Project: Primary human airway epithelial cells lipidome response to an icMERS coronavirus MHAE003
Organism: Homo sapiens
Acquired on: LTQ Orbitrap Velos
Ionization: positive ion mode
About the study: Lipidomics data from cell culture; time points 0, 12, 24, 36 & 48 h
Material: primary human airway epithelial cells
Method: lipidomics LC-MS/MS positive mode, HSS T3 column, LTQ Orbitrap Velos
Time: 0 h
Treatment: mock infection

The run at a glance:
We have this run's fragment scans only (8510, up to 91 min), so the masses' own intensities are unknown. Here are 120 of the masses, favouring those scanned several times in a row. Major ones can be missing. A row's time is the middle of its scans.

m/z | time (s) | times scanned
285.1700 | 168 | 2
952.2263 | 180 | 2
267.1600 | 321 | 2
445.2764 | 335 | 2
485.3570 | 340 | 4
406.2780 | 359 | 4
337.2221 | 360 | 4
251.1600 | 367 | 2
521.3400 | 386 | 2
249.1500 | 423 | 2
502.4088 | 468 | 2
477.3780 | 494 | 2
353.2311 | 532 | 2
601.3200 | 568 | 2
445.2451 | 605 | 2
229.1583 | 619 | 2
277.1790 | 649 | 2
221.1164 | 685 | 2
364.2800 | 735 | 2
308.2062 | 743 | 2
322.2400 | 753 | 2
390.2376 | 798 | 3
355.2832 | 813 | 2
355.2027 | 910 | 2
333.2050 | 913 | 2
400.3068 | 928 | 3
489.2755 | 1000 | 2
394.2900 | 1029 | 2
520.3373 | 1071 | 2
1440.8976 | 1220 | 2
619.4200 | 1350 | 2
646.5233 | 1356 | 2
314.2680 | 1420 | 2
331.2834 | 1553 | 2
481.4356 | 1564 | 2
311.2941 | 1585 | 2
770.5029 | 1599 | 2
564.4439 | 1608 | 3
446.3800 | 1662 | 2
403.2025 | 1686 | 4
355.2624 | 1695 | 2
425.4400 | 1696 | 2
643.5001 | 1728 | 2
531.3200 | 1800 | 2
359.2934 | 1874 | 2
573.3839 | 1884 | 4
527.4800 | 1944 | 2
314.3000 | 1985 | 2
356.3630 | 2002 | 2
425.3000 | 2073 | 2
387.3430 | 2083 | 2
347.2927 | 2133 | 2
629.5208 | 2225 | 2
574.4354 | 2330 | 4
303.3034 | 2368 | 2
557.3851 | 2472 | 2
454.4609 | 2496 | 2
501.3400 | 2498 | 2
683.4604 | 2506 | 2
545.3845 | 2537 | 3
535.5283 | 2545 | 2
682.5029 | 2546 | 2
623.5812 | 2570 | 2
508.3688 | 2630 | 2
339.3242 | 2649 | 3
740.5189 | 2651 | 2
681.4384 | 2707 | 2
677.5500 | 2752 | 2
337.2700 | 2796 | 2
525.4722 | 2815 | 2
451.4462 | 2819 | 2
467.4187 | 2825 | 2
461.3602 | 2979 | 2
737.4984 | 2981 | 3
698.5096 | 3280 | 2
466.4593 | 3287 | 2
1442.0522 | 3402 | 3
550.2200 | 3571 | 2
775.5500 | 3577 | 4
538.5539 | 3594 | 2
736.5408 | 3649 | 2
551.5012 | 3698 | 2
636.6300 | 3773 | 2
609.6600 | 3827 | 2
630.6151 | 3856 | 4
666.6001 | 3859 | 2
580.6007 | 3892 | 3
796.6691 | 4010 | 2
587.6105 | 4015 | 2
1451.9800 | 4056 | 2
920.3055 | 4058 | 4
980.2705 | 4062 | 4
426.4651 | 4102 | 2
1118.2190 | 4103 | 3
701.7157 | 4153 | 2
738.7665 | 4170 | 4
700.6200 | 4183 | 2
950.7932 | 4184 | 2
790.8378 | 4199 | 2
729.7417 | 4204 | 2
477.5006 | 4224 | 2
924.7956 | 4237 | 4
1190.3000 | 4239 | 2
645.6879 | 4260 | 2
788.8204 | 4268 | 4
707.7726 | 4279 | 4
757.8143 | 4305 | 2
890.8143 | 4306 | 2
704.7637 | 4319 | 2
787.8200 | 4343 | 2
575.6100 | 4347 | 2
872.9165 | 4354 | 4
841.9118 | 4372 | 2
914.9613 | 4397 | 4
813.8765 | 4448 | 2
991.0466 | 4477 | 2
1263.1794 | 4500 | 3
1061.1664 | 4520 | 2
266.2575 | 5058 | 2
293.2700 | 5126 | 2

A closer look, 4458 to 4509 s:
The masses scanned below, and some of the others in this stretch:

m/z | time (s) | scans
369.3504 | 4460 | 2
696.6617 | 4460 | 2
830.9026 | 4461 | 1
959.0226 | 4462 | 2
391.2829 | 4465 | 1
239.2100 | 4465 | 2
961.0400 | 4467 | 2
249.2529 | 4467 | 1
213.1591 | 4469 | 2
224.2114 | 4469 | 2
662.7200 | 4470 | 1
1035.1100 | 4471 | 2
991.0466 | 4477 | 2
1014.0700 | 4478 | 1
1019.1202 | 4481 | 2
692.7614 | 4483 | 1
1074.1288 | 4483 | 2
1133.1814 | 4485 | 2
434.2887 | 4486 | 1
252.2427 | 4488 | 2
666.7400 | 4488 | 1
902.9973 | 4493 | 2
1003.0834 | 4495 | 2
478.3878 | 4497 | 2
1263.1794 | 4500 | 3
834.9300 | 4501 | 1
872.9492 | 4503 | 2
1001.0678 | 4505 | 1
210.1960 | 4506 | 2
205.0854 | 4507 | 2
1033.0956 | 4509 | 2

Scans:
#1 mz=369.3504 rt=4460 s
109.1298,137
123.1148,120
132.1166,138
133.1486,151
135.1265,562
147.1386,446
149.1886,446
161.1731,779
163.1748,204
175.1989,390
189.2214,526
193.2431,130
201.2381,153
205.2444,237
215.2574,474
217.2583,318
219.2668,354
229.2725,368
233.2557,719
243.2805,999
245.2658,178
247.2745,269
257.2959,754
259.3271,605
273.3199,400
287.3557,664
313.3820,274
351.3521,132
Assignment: Ion formula C27H45+; adduct and structure open. This scan alone may not settle the call. Some main peaks are unassigned, so the spectrum may be mixed.

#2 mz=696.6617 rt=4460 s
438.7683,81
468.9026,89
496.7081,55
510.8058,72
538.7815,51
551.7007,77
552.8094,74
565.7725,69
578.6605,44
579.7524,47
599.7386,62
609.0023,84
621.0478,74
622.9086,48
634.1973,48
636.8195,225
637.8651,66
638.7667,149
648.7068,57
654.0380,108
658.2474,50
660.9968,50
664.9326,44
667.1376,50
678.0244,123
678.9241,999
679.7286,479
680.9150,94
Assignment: Ion formula probably C47H86NO2+. This scan alone may not settle the call.

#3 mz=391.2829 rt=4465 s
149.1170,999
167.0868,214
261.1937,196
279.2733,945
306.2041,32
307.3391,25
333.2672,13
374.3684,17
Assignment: Ion formula probably C24H39O4+. This scan alone may not settle the call.

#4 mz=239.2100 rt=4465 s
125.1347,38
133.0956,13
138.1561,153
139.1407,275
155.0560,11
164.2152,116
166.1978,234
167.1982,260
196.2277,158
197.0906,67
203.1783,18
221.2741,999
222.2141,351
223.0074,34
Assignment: Ion formula C14H27N2O+; adduct and structure open. This scan alone may not settle the call. Some main peaks are unassigned, so the spectrum may be mixed.

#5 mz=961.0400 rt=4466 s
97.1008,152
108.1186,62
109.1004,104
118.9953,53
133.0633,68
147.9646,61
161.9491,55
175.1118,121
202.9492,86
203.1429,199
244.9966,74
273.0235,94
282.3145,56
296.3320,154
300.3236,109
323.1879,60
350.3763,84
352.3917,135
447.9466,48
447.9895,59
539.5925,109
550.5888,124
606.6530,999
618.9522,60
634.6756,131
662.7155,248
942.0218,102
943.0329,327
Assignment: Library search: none. No confident formula. Mass differences fit H2O to 943.0329. Small ions: 109.1004 C8H13+, 97.1008 C7H13+.

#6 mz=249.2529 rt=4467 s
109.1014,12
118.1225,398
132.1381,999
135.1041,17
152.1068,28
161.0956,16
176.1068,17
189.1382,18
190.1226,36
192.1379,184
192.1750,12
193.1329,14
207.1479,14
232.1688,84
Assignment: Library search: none. No confident formula. Small ions: 132.1381 C7H18NO+, 118.1225 C6H16NO+.

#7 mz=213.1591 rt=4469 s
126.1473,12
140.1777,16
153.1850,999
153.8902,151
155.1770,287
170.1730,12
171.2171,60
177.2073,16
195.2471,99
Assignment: Ion formula probably C11H21N2O2+. Some main peaks are unassigned, so the spectrum may be mixed.

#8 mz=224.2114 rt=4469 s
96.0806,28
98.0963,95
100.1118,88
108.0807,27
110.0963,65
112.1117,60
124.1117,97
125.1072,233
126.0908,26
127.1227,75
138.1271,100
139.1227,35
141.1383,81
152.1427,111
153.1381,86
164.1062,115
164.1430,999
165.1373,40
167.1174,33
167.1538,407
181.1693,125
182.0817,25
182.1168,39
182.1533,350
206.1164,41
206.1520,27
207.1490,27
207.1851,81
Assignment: C13H26N3+; most likely C13H25N3 as [M+H]+. No structure assigned.
Fragment ions:
- m/z 98.0963 C6H12N+
- m/z 100.1118 C6H14N+
- m/z 110.0963 C7H12N+
- m/z 112.1117 C7H14N+
- m/z 124.1117 C8H14N+
- m/z 125.1072 C7H13N2+ (C6H13N lost)
- m/z 127.1227 C7H15N2+ (C6H11N lost)
- m/z 138.1271 C9H16N+ (C4H10N2 lost)
- m/z 141.1383 C8H17N2+ (C5H9N lost)
- m/z 152.1427 C10H18N+ (C3H8N2 lost)
- m/z 153.1381 C9H17N2+ (C4H9N lost)
- m/z 164.1430 C11H18N+ (C2H8N2 lost)
- m/z 165.1373 C10H17N2+ (C3H9N lost)
- m/z 167.1538 C10H19N2+ (C3H7N lost)
- m/z 181.1693 C11H21N2+ (C2H5N lost)
- m/z 207.1851 C13H23N2+ (NH3 lost)
Candidates for C13H25N3 [M+H]+, with the chance of each:
- CC(C)C1N2CC3(C)CN1CC(C)(C2)C3N, p=11%
- something else, p=89%

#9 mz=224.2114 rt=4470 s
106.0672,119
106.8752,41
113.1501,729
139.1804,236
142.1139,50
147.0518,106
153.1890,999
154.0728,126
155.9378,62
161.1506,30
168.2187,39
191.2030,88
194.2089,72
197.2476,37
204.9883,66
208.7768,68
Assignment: Ion formula C13H26N3+; adduct and structure open. This scan alone may not settle the call. Some main peaks are unassigned, so the spectrum may be mixed.

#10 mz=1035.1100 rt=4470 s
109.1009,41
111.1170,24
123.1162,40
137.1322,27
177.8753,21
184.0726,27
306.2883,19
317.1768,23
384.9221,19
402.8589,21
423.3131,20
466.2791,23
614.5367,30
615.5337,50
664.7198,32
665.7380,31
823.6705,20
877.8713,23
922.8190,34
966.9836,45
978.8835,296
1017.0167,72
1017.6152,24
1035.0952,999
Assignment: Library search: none. No confident formula. Small ions: 137.1322 C10H17+, 123.1162 C9H15+, 111.1170 C8H15+, 109.1009 C8H13+.

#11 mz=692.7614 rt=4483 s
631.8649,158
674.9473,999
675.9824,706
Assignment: Likely inorganic or metal-containing ion. This scan alone may not settle the call.

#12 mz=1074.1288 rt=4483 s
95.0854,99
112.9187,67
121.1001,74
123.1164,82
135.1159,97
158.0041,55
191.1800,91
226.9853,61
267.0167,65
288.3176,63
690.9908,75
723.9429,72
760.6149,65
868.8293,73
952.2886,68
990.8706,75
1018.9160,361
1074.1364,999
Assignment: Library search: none. No confident formula. Small ions: 123.1164 C9H15+, 95.0854 C7H11+.

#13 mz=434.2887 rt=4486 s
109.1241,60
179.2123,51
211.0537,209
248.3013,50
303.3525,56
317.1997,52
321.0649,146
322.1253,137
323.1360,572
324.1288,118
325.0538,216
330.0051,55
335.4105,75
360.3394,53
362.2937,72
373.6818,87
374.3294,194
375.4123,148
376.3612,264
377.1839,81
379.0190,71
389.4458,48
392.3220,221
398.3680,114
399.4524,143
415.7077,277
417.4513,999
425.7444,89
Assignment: Ion formula probably C25H40NO5+. Some main peaks are unassigned, so the spectrum may be mixed.

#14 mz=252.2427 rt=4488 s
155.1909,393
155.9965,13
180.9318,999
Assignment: Ion formula C15H30N3+; adduct and structure open. This scan alone may not settle the call. Some main peaks are unassigned, so the spectrum may be mixed.

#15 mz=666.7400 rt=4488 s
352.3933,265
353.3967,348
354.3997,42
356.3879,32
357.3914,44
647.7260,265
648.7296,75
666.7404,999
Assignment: Likely inorganic or metal-containing ion. This scan alone may not settle the call.

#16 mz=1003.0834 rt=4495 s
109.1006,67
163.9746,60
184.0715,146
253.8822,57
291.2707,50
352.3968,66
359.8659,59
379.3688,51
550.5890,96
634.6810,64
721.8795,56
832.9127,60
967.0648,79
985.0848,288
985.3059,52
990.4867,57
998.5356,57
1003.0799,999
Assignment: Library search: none. No confident formula. Mass differences fit 2 H2O to 967.0648. Small ions: 109.1006 C8H13+.

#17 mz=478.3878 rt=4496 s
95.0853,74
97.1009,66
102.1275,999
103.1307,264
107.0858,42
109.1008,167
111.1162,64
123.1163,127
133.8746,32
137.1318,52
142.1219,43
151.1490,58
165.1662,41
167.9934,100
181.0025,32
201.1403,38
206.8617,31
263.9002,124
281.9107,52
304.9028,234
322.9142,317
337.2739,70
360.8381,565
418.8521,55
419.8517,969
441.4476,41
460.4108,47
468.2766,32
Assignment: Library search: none. No confident formula. Small ions: 137.1318 C10H17+, 123.1163 C9H15+, 111.1162 C8H15+, 109.1008 C8H13+, 102.1275 C6H16N+, 97.1009 C7H13+, 95.0853 C7H11+.

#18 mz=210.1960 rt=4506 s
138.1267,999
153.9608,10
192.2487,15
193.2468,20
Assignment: C12H24N3+; most likely C12H23N3 as [M+H]+. No structure assigned.
Fragment ions:
- m/z 138.1267 C9H16N+ (C3H8N2 lost)
Candidates for C12H23N3 [M+H]+, with the chance of each:
- CC(CN1CCC2CCCCC21)C(=N)N, p=7%
- CC(CN1CCCC2CCCC21)C(=N)N, p=4%
- something else, p=89%

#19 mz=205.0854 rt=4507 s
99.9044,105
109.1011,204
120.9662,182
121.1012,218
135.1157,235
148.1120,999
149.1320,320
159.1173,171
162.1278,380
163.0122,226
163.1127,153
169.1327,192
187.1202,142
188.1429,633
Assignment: Ion formula probably C12H13O3+. This scan alone may not settle the call.

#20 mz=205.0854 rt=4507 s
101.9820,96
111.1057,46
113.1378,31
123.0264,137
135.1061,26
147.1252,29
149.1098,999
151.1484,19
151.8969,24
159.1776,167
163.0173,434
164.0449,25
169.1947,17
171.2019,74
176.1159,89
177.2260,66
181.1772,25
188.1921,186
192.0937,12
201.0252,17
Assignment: Ion formula probably C12H13O3+. This scan alone may not settle the call. Some main peaks are unassigned, so the spectrum may be mixed.

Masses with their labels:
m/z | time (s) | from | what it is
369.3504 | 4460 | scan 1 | probably C27H45+ (the spectrum may be mixed)
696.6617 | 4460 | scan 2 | tentatively C47H86NO2+
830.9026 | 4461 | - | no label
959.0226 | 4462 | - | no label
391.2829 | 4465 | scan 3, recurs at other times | tentatively C24H39O4+ (perhaps background, or a peak's tail)
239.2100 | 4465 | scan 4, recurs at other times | probably C14H27N2O+ (the spectrum may be mixed) (perhaps background, or a peak's tail)
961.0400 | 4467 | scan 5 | no label
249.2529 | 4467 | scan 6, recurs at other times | no label (perhaps background, or a peak's tail)
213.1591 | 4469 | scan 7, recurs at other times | tentatively C11H21N2O2+ (the spectrum may be mixed) (perhaps background, or a peak's tail)
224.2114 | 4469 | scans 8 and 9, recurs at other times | probably C13H25N3 [M+H]+ (perhaps background, or a peak's tail)
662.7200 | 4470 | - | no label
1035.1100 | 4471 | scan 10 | no label
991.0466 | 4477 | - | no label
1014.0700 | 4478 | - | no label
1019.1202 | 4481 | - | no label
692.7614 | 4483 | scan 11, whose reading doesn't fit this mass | no label
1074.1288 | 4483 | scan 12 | no label
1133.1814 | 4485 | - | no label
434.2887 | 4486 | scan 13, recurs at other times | tentatively C25H40NO5+ (the spectrum may be mixed) (perhaps background, or a peak's tail)
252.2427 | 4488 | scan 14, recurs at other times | probably C15H30N3+ (the spectrum may be mixed) (perhaps background, or a peak's tail)
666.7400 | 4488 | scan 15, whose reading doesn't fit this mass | no label
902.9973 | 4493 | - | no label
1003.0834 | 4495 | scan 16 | no label
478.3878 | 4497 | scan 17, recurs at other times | no label (perhaps background, or a peak's tail)
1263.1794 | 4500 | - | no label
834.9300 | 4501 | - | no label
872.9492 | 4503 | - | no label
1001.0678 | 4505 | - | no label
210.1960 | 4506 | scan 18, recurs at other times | probably C12H23N3 [M+H]+ (perhaps background, or a peak's tail)
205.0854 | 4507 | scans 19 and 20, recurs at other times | tentatively C12H13O3+ (perhaps background, or a peak's tail)
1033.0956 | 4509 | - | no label